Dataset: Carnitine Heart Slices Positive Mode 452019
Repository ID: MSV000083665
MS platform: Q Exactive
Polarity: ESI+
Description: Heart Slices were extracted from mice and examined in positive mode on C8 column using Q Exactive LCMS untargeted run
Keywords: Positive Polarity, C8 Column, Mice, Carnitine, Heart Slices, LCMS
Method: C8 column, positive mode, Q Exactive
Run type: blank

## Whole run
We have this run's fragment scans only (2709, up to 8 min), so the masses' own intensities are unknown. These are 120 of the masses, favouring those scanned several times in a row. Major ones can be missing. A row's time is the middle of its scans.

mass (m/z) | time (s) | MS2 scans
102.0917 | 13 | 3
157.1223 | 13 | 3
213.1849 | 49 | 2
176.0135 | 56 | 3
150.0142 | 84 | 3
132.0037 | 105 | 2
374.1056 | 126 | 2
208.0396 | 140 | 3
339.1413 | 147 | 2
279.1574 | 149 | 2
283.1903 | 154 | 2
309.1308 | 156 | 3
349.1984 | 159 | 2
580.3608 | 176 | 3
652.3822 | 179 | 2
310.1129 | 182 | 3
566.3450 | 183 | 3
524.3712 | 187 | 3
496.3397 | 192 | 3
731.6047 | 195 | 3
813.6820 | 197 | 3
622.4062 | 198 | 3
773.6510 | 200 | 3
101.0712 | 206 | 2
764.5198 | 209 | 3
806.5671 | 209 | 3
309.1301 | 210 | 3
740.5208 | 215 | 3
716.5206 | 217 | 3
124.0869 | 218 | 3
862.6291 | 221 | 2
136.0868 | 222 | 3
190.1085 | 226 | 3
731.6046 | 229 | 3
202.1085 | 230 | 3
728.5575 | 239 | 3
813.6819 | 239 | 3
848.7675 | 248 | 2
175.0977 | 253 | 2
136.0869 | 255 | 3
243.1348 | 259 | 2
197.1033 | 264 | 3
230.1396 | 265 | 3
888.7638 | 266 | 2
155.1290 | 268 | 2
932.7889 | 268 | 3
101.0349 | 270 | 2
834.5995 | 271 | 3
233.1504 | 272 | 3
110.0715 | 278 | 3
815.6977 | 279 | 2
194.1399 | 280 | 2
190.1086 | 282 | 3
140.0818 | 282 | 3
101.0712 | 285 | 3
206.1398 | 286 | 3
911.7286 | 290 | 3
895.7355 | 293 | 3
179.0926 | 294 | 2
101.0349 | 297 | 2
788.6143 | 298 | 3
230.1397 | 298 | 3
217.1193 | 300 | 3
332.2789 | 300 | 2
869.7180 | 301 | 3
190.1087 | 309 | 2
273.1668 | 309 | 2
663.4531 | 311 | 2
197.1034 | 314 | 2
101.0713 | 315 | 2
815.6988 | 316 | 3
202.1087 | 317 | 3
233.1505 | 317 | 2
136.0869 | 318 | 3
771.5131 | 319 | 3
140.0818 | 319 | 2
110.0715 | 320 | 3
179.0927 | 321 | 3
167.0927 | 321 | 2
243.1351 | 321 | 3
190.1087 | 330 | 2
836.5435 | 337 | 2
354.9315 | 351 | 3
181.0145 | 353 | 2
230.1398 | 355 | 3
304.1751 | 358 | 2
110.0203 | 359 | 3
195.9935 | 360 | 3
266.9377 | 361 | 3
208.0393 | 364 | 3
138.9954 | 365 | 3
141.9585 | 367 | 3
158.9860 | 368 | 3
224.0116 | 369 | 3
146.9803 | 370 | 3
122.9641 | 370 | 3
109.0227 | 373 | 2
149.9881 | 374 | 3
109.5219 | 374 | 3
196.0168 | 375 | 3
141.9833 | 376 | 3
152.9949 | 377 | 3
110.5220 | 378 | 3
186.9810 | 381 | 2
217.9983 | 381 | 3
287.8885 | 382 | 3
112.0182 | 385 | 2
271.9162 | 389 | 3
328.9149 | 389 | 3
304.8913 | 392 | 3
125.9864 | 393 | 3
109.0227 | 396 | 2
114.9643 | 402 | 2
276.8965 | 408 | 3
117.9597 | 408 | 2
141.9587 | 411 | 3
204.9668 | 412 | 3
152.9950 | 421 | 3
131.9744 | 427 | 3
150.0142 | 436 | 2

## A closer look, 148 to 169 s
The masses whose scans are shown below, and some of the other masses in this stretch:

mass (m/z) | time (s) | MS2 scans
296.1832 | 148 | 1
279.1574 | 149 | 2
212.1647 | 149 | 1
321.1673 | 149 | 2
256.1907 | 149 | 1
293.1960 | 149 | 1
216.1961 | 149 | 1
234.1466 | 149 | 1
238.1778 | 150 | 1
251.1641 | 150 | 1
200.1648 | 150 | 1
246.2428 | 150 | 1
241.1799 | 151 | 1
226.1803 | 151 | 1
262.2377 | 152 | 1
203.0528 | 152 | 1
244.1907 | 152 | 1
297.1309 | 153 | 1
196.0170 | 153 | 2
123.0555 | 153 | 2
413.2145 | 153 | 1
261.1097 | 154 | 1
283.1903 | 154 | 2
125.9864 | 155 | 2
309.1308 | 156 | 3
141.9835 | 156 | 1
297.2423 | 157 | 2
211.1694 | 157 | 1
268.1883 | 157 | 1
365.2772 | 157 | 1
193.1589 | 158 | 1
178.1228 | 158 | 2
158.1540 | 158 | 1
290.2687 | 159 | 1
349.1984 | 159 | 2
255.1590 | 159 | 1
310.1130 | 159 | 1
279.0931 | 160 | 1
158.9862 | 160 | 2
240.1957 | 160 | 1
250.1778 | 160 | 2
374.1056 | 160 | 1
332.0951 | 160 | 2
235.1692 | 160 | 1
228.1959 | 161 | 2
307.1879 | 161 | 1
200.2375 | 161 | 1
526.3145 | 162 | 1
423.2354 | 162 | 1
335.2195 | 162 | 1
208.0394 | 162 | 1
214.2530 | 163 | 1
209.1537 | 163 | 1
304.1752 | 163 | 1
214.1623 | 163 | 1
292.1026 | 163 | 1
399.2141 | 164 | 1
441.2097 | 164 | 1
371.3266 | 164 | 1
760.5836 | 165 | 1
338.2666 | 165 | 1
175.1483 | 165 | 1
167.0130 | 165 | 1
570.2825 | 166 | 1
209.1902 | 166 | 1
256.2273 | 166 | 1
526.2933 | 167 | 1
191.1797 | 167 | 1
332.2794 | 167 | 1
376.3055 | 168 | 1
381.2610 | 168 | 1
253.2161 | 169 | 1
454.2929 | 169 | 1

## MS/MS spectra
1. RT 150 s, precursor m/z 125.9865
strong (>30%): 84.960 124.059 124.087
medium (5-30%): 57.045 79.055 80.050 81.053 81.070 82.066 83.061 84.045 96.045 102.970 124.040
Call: No confident formula. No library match.

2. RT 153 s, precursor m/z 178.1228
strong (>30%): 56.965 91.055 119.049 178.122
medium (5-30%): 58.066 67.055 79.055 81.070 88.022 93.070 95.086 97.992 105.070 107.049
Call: Ion formula C11H16NO+; adduct and structure open.
Structure candidates for C11H16NO [M]+, most likely first: (2-formylphenyl)methyl-trimethylazanium, C[N+](C)(C)Cc1ccccc1C=O 30% | (4-formylphenyl)methyl-trimethylazanium, C[N+](C)(C)Cc1ccc(C=O)cc1 3% | (3-formylphenyl)methyl-trimethylazanium, C[N+](C)(C)Cc1cccc(C=O)c1 3% | something else 64%
Assigned peaks: 58.066 = C3H8N+ | 67.055 = C5H7+ | 79.055 = C6H7+ | 81.070 = C6H9+ | 91.055 = C7H7+ | 93.070 = C7H9+ | 95.086 = C7H11+ | 105.070 = C8H9+ | 107.049 = C7H7O+ | 119.049 = C8H7O+ | 178.122 = precursor

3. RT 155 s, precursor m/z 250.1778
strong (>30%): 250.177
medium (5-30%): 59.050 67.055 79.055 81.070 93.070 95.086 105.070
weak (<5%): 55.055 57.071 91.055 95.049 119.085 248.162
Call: Ion formula C13H25NNaO2+; adduct and structure open. This ion alone may not settle the call.
Assigned peaks: 55.055 = C4H7+ | 57.071 = C4H9+ | 59.050 = C3H7O+ | 67.055 = C5H7+ | 79.055 = C6H7+ | 81.070 = C6H9+ | 91.055 = C7H7+ | 93.070 = C7H9+ | 95.049 = C6H7O+ | 95.086 = C7H11+ | 105.070 = C8H9+ | 119.085 = C9H11+ | 250.177 = precursor

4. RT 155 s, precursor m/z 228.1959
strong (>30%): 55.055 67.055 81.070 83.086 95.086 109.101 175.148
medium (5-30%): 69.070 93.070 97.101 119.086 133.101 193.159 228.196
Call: Ion formula C13H26NO2+; adduct and structure open.
Assigned peaks: 55.055 = C4H7+ | 67.055 = C5H7+ | 69.070 = C5H9+ | 81.070 = C6H9+ | 83.086 = C6H11+ | 93.070 = C7H9+ | 95.086 = C7H11+ | 97.101 = C7H13+ | 109.101 = C8H13+ | 119.086 = C9H11+ | 133.101 = C10H13+ | 175.148 = C13H19+ | 193.159 = C13H21O+ | 228.196 = precursor

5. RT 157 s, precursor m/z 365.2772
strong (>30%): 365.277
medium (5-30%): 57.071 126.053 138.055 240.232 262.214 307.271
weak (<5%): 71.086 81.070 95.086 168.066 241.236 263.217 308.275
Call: [M+Na]+ of C19H38N2O3: Lauramidopropyl betaine, CCCCCCCCCCCC(=O)NCCC[N+](C)(C)CC(=O)[O-], or an isomer much like it.
Assigned peaks: 57.071 = C4H9+ | 71.086 = C5H11+ | 81.070 = C6H9+ | 95.086 = C7H11+ | 126.053 = C4H9NNaO2+ | 138.055 = C7H8NO2+ | 240.232 = C15H30NO+ | 262.214 = C15H29NNaO+ | 307.271 = C17H36N2NaO+ | 365.277 = precursor

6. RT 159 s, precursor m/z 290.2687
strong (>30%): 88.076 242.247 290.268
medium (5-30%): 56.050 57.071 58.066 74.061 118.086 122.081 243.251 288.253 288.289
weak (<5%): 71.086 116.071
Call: C16H36NO3+; most likely C16H35NO3 as [M+H]+. No structure assigned. Likely class: Organonitrogen compounds.
Structure candidates for C16H35NO3 [M+H]+, most likely first: N,N-bis(2-hydroxyethyl)dodecan-1-amine oxide, CCCCCCCCCCCC[N+]([O-])(CCO)CCO 49% | something else 51%
Assigned peaks: 56.050 = C3H6N+ | 57.071 = C4H9+ | 58.066 = C3H8N+ | 71.086 = C5H11+ | 74.061 = C3H8NO+ | 88.076 = C4H10NO+ | 116.071 = C5H10NO2+ | 118.086 = C5H12NO2+ | 122.081 = C4H12NO3+ | 242.247 = C15H32NO+ | 290.268 = precursor

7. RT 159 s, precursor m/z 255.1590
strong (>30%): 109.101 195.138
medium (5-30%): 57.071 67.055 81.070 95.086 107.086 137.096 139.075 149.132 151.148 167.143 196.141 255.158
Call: Ion formula C14H23O4+; adduct and structure open.
Assigned peaks: 57.071 = C4H9+ | 67.055 = C5H7+ | 81.070 = C6H9+ | 95.086 = C7H11+ | 107.086 = C8H11+ | 109.101 = C8H13+ | 137.096 = C9H13O+ | 139.075 = C8H11O2+ | 149.132 = C11H17+ | 151.148 = C11H19+ | 167.143 = C11H19O+ | 195.138 = C12H19O2+ | 255.158 = precursor

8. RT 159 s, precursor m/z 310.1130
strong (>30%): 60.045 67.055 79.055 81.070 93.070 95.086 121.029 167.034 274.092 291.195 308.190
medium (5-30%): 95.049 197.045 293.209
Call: [M+H]+ of C11H19NO9; a weak lead is N-acetylneuraminate, CC(=O)NC1C(O)CC(O)(C(=O)O)OC1C(O)C(O)CO or something close to it.
Structure candidates for C11H19NO9 [M+H]+, most likely first: N-acetylneuraminate, CC(=O)NC1C(O)CC(O)(C(=O)O)OC1C(O)C(O)CO 27% | Aceneuramic acid, CC(=O)NC(C(O)CC(=O)C(=O)O)C(O)C(O)C(O)CO 21% | CC(=O)NC(C(O)C(O)CO)C1OC(O)(C(=O)O)CC1O 8% | CC(=O)NC1C(O)CC2(OC1C(O)C(O)CO)OC2(O)O 6% | CC(=O)NC1C(O)CC(O)(OC=O)OC1C(O)C(O)CO 3% | something else 35%
Assigned peaks: 60.045 = C2H6NO+ | 67.055 = C5H7+ | 79.055 = C6H7+ | 81.070 = C6H9+ | 93.070 = C7H9+ | 95.049 = C6H7O+ | 95.086 = C7H11+ | 121.029 = C7H5O2+ | 167.034 = C8H7O4+ | 197.045 = C9H9O5+ | 274.092 = C11H16NO7+

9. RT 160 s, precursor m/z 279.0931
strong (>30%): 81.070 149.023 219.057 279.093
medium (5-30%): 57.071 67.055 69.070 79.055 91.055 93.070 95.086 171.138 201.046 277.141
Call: Mass differences fit C6H6 to 201.046. Low-mass fragments fit 79.055 C6H7+, 69.070 C5H9+, 67.055 C5H7+, 57.071 C4H9+. No confident formula. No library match.

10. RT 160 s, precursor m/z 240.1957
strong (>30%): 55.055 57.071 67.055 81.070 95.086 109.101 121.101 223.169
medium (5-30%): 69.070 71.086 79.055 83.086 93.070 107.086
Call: Ion formula C14H26NO2+; adduct and structure open.
Assigned peaks: 55.055 = C4H7+ | 57.071 = C4H9+ | 67.055 = C5H7+ | 69.070 = C5H9+ | 71.086 = C5H11+ | 79.055 = C6H7+ | 81.070 = C6H9+ | 83.086 = C6H11+ | 93.070 = C7H9+ | 95.086 = C7H11+ | 107.086 = C8H11+ | 109.101 = C8H13+ | 121.101 = C9H13+ | 223.169 = C14H23O2+

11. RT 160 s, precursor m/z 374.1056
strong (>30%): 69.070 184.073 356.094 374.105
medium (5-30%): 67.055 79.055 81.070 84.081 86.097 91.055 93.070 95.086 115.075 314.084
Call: Mass differences fit C2H4O2 to 314.084. Candidate ion formulas, none certain: C13H21NNaO10+, score 0.69; C19H20NO5S+, score 0.28. Top candidate: [M+Na]+ of C13H21NO10. If C13H21NNaO10+: assigned product ions: 356.094 C13H19NNaO9+, 314.084 C11H17NNaO8+, 115.075 C6H11O2+, 95.086 C7H11+, 93.070 C7H9+, 91.055 C7H7+, 86.097 C5H12N+, 84.081 C5H10N+, 81.070 C6H9+, 79.055 C6H7+, 69.070 C5H9+, 67.055 C5H7+. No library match.

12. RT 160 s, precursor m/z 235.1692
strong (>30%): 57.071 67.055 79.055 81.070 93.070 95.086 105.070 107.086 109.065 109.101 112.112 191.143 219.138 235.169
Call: Low-mass fragments fit 112.112 C7H14N+, 109.101 C8H13+, 107.086 C8H11+, 105.070 C8H9+, 95.086 C7H11+, 93.070 C7H9+, 81.070 C6H9+, 79.055 C6H7+, 67.055 C5H7+, 57.071 C4H9+. No confident formula. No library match.

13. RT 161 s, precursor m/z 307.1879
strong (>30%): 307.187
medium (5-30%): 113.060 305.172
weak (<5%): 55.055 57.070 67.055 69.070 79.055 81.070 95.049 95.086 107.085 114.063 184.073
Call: Low-mass fragments fit 107.085 C8H11+, 95.086 C7H11+, 81.070 C6H9+, 79.055 C6H7+, 69.070 C5H9+, 67.055 C5H7+, 57.070 C4H9+, 55.055 C4H7+. No confident formula. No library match.

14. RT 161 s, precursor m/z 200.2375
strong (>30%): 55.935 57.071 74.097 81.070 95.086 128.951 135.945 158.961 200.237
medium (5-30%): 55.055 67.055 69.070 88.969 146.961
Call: Ion formula probably C13H30N+. Some main peaks are unassigned, so the spectrum may be mixed.

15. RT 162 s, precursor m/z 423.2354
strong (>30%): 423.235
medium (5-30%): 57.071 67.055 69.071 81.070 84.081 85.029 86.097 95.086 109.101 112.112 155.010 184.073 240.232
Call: Low-mass fragments fit 112.112 C7H14N+, 109.101 C8H13+, 95.086 C7H11+, 86.097 C5H12N+, 85.029 C4H5O2+, 84.081 C5H10N+, 81.070 C6H9+, 69.071 C5H9+, 67.055 C5H7+, 57.071 C4H9+. Possible markers: 84.081 (lysine or pipecolate immonium). No confident formula. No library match.

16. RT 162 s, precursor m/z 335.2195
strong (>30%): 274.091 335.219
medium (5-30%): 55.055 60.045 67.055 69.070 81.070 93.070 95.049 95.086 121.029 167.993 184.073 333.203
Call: Low-mass fragments fit 95.086 C7H11+, 95.049 C6H7O+, 93.070 C7H9+, 81.070 C6H9+, 69.070 C5H9+, 67.055 C5H7+, 60.045 C2H6NO+, 55.055 C4H7+. No confident formula. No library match.

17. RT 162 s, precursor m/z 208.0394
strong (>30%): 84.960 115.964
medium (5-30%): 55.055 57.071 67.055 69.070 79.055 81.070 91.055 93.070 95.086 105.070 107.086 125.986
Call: Low-mass fragments fit 69.070 C5H9+, 67.055 C5H7+, 57.071 C4H9+, 55.055 C4H7+. No confident formula. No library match.

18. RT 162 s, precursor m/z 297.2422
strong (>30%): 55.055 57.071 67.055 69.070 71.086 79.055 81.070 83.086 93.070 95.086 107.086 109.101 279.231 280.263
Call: Low-mass fragments fit 109.101 C8H13+, 107.086 C8H11+, 95.086 C7H11+, 93.070 C7H9+, 83.086 C6H11+, 81.070 C6H9+, 79.055 C6H7+, 71.086 C5H11+, 69.070 C5H9+, 67.055 C5H7+, 57.071 C4H9+, 55.055 C4H7+. No confident formula. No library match.

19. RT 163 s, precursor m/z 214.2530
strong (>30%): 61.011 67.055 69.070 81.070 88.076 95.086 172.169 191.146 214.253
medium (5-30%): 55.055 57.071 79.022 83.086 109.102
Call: Ion formula probably C14H32N+.

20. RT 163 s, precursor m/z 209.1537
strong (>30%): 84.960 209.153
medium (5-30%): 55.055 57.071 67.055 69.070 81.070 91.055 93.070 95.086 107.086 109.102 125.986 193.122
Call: Ion formula C13H21O2+; adduct and structure open.
Assigned peaks: 55.055 = C4H7+ | 57.071 = C4H9+ | 67.055 = C5H7+ | 69.070 = C5H9+ | 81.070 = C6H9+ | 91.055 = C7H7+ | 93.070 = C7H9+ | 95.086 = C7H11+ | 107.086 = C8H11+ | 109.102 = C8H13+ | 193.122 = C12H17O2+ | 209.153 = precursor

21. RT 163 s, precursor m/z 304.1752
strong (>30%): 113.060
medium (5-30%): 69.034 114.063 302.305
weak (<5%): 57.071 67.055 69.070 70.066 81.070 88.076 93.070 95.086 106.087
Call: [M+NH4]+ of C14H22O6, probably C=C(C)C(=O)OCCOCCOCCOC(=O)C(=C)C. Likely class: Carboxylic acids and derivatives.
Structure candidates for C14H22O6 [M+NH4]+, most likely first: C=C(C)C(=O)OCCOCCOCCOC(=O)C(=C)C 70% | something else 30%
Assigned peaks: 69.034 = C4H5O+ (*C(=O)C(=C)C) | 113.060 = C6H9O2+ (*CCOC(=O)C(=C)C)

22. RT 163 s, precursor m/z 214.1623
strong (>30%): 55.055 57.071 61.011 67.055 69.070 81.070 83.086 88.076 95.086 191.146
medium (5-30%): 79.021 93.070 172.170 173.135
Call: Ion formula probably C12H24NS+. A better scan would help confirm this.
Assigned peaks: 55.055 = C4H7+ | 57.071 = C4H9+ | 61.011 = C2H5S+ | 67.055 = C5H7+ | 69.070 = C5H9+ | 81.070 = C6H9+ | 83.086 = C6H11+ | 93.070 = C7H9+ | 95.086 = C7H11+

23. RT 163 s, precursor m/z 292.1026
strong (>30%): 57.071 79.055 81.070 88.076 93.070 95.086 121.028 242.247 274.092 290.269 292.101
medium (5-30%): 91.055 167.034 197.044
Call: Appears at about the same time as scan 8, and the two masses fit one molecule, C11H19NO9, as [M+H]+ there and [M+H-H2O]+ here. That would make the ion C11H18NO8+.
Structure candidates, most likely first: 5-N-Acetyl-2-deoxy-2,3-didehydro-neuraminic acid, CC(=O)NC1C(O)C=C(C(=O)O)OC1C(O)C(O)CO as [M+H]+ 22% | N-acetylneuraminate, CC(=O)NC1C(O)CC(O)(C(=O)O)OC1C(O)C(O)CO as [M+H-H2O]+ 18% | CC(=O)NC1C2CC(O)(OC1C(O)C(O)CO)C(=O)O2 as [M+H]+ 10% | N-acetyl-2,7-anhydro-alpha-neuraminic acid, CC(=O)NC1C(O)CC2(C(=O)O)OC(C(O)CO)C1O2 as [M+H]+ 4% | CC(=O)NC1C=C(C(=O)O)OC(C(O)C(O)CO)C1O as [M+H]+ 4% | something else 42%
Assigned peaks: 57.071 = C4H9+ | 79.055 = C6H7+ | 81.070 = C6H9+ | 88.076 = C4H10NO+ | 91.055 = C7H7+ | 93.070 = C7H9+ | 95.086 = C7H11+ | 121.028 = C7H5O2+ | 167.034 = C8H7O4+ | 197.044 = C9H9O5+ | 274.092 = C11H16NO7+ | 292.101 = precursor

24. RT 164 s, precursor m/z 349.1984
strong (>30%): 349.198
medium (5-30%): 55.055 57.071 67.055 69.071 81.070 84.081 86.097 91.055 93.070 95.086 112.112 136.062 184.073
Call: Low-mass fragments fit 112.112 C7H14N+, 95.086 C7H11+, 93.070 C7H9+, 91.055 C7H7+, 86.097 C5H12N+, 84.081 C5H10N+, 81.070 C6H9+, 69.071 C5H9+, 67.055 C5H7+, 57.071 C4H9+, 55.055 C4H7+. Possible markers: 91.055 (benzyl or tropylium), 84.081 (lysine or pipecolate immonium). No confident formula. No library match.

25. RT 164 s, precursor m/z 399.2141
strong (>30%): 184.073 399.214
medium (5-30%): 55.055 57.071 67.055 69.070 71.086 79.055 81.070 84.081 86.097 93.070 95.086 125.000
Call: Low-mass fragments fit 95.086 C7H11+, 93.070 C7H9+, 86.097 C5H12N+, 84.081 C5H10N+, 81.070 C6H9+, 79.055 C6H7+, 71.086 C5H11+, 69.070 C5H9+, 67.055 C5H7+, 57.071 C4H9+, 55.055 C4H7+. Possible markers: 84.081 (lysine or pipecolate immonium). No confident formula. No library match.

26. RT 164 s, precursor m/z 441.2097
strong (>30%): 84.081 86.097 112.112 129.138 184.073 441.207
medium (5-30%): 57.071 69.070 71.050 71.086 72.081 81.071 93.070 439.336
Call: Low-mass fragments fit 129.138 C7H17N2+, 112.112 C7H14N+, 93.070 C7H9+, 86.097 C5H12N+, 84.081 C5H10N+, 81.071 C6H9+, 72.081 C4H10N+, 71.086 C5H11+, 71.050 C4H7O+, 69.070 C5H9+, 57.071 C4H9+. Possible markers: 84.081 (lysine or pipecolate immonium). No confident formula. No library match.

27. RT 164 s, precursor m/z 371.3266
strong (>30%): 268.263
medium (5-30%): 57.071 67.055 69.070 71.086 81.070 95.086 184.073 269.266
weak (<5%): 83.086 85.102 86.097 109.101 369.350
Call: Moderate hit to Myristamidopropyl betaine, CCCCCCCCCCCCCC(=O)NCCC[N+](C)(C)CC(=O)O; C21H43N2O3 as [M]+. The formula is firmer than the structure. Chain isomers are possible.
Assigned peaks: 57.071 = C4H9+ | 67.055 = C5H7+ | 69.070 = C5H9+ | 71.086 = C5H11+ | 81.070 = C6H9+ | 85.102 = C6H13+ | 95.086 = C7H11+ | 109.101 = C8H13+ | 268.263 = C17H34NO+

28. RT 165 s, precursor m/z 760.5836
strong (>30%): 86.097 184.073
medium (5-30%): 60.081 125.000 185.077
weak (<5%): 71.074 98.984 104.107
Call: phosphatidylcholine; PC 34:1; C42H82NO8P; [M+H]+.
Assigned peaks: 60.081 = C3H10N+ | 86.097 = C5H12N+ | 125.000 = C2H6O4P+ | 184.073 = C5H15NO4P+

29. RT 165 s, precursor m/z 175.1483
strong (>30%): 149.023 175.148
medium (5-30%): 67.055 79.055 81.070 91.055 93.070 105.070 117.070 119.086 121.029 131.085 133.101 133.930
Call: Ion formula probably C13H19+.
Assigned peaks: 67.055 = C5H7+ | 79.055 = C6H7+ | 81.070 = C6H9+ | 91.055 = C7H7+ | 93.070 = C7H9+ | 105.070 = C8H9+ | 117.070 = C9H9+ | 119.086 = C9H11+ | 131.085 = C10H11+ | 133.101 = C10H13+ | 175.148 = precursor

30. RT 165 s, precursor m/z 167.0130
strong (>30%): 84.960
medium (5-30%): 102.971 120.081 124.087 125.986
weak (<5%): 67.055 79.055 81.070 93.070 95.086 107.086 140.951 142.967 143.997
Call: Reads as inorganic or metal-containing ion. A better scan would help confirm this.

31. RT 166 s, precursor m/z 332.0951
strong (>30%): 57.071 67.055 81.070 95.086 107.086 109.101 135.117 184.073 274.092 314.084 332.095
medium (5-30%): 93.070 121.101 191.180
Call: Candidate ion formulas, none certain: C11H19NNaO9+, score 0.60; C17H18NO4S+, score 0.39. Top candidate: [M+Na]+ of C11H19NO9. If C11H19NNaO9+: assigned product ions: 314.084 C11H17NNaO8+, 274.092 C11H16NO7+, 121.101 C9H13+, 109.101 C8H13+, 107.086 C8H11+, 95.086 C7H11+, 93.070 C7H9+, 81.070 C6H9+, 67.055 C5H7+, 57.071 C4H9+. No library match.

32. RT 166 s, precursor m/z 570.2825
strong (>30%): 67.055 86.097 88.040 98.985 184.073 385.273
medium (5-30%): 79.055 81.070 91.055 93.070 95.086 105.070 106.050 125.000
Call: Likely the lipid LPS 22:6 (C28H44NO9P, [M+H]+).
Assigned peaks: 67.055 = C5H7+ | 79.055 = C6H7+ | 81.070 = C6H9+ | 86.097 = C5H12N+ | 88.040 = C3H6NO2+ | 91.055 = C7H7+ | 93.070 = C7H9+ | 95.086 = C7H11+ | 98.985 = H4O4P+ | 105.070 = C8H9+ | 106.050 = C3H8NO3+ | 125.000 = C2H6O4P+ | 184.073 = C5H15NO4P+

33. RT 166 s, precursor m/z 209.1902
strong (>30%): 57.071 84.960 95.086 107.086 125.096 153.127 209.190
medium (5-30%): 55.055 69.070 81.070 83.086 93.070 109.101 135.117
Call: Ion formula C14H25O+; adduct and structure open.
Assigned peaks: 55.055 = C4H7+ | 57.071 = C4H9+ | 69.070 = C5H9+ | 81.070 = C6H9+ | 83.086 = C6H11+ | 93.070 = C7H9+ | 95.086 = C7H11+ | 107.086 = C8H11+ | 109.101 = C8H13+ | 125.096 = C8H13O+ | 135.117 = C10H15+ | 153.127 = C10H17O+ | 209.190 = precursor

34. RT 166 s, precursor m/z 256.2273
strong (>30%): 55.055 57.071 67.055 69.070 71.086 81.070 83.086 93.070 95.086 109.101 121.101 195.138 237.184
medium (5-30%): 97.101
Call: C15H30NO2+; most likely C15H26O2 as [M+NH4]+. No structure assigned.
Assigned peaks: 55.055 = C4H7+ | 57.071 = C4H9+ | 67.055 = C5H7+ | 69.070 = C5H9+ | 71.086 = C5H11+ | 81.070 = C6H9+ | 83.086 = C6H11+ | 93.070 = C7H9+ | 95.086 = C7H11+ | 97.101 = C7H13+ | 109.101 = C8H13+ | 121.101 = C9H13+

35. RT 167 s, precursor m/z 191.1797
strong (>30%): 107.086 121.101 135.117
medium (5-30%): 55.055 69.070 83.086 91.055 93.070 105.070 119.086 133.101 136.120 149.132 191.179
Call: Ion formula C14H23+; adduct and structure open. Possibly formed in the source.
Assigned peaks: 55.055 = C4H7+ | 69.070 = C5H9+ | 83.086 = C6H11+ | 91.055 = C7H7+ | 93.070 = C7H9+ | 105.070 = C8H9+ | 107.086 = C8H11+ | 119.086 = C9H11+ | 121.101 = C9H13+ | 133.101 = C10H13+ | 135.117 = C10H15+ | 149.132 = C11H17+ | 191.179 = precursor

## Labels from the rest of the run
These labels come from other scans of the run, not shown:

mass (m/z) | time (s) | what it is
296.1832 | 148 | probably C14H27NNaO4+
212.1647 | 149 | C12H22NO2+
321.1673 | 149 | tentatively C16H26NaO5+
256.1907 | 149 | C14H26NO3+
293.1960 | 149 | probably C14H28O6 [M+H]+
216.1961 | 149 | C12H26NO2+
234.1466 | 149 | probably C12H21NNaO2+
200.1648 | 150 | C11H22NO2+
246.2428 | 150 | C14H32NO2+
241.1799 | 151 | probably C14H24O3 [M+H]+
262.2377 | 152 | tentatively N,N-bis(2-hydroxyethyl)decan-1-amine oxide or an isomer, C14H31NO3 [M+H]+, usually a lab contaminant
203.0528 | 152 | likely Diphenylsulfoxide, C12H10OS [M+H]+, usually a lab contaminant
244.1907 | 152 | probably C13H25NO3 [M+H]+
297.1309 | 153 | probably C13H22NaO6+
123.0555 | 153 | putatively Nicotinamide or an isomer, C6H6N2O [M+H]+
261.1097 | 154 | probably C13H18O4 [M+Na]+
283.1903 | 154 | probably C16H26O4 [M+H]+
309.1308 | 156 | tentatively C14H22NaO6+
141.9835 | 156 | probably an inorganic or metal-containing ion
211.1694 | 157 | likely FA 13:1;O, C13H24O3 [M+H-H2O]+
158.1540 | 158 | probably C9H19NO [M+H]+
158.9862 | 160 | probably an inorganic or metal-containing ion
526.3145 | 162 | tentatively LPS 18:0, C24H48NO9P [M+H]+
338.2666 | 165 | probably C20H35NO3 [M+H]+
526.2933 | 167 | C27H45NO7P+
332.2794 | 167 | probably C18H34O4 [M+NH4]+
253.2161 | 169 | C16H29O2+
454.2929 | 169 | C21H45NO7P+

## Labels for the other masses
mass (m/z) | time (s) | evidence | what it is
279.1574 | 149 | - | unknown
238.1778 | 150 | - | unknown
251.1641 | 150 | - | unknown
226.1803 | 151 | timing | probably [M+H-H2O]+ of the molecule that gives 244.1907 (C13H25NO3)
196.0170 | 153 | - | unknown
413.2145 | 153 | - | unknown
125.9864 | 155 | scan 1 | unknown
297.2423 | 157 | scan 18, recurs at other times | unknown (perhaps background, or a peak's tail)
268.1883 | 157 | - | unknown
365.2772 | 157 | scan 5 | Lauramidopropyl betaine or an isomer, C19H38N2O3 [M+Na]+, usually a lab contaminant
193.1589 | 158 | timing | probably [M+H-2H2O]+ of the molecule that gives 211.1694 (likely FA 13:1;O)
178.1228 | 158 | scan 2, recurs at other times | C11H16NO+ (perhaps background, or a peak's tail)
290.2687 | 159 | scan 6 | probably C16H35NO3 [M+H]+
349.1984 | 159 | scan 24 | unknown
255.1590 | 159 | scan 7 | C14H23O4+
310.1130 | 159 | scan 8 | tentatively N-acetylneuraminate or an isomer, C11H19NO9 [M+H]+
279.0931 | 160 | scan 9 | unknown
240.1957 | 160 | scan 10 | C14H26NO2+
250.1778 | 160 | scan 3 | probably C13H25NNaO2+
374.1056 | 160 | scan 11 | unknown
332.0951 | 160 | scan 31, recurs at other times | unknown (perhaps background, or a peak's tail)
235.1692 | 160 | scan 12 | unknown
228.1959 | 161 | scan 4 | C13H26NO2+
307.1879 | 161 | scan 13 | unknown
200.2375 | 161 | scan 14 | tentatively C13H30N+ (the spectrum may be mixed)
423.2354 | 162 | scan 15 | unknown
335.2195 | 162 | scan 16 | unknown
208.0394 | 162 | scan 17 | unknown
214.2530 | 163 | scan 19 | tentatively C14H32N+
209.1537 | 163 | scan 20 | C13H21O2+
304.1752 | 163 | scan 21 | likely C=C(C)C(=O)OCCOCCOCCOC(=O)C(=C)C, C14H22O6 [M+NH4]+, usually a lab contaminant
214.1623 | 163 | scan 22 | tentatively C12H24NS+
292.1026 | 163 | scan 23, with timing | probably [M+H-H2O]+ of the molecule that gives 310.1130 (tentatively N-acetylneuraminate or an isomer)
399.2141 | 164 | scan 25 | unknown
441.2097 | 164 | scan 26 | unknown
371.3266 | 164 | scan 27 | tentatively Myristamidopropyl betaine or an isomer, C21H43N2O3 [M]+, usually a lab contaminant
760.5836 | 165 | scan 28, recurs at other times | PC 34:1, C42H82NO8P [M+H]+ (perhaps background, or a peak's tail)
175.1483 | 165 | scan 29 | tentatively C13H19+
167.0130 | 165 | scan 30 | probably an inorganic or metal-containing ion
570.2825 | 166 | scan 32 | likely LPS 22:6, C28H44NO9P [M+H]+
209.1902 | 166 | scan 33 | C14H25O+
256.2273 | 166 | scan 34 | probably C15H26O2 [M+NH4]+
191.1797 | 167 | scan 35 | C14H23+
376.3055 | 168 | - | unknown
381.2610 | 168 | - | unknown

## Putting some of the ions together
- At 152 s, 2 masses probably come from one molecule, C13H25NO3: 244.1907 [M+H]+ and 226.1803 [M+H-H2O]+.
- At 157 s, 2 masses probably come from one molecule, likely FA 13:1;O (C13H24O3): 211.1694 [M+H-H2O]+ and 193.1589 [M+H-2H2O]+.
- At 159 s, 2 masses probably come from one molecule, tentatively N-acetylneuraminate or an isomer (C11H19NO9): 310.1130 [M+H]+ and 292.1026 [M+H-H2O]+.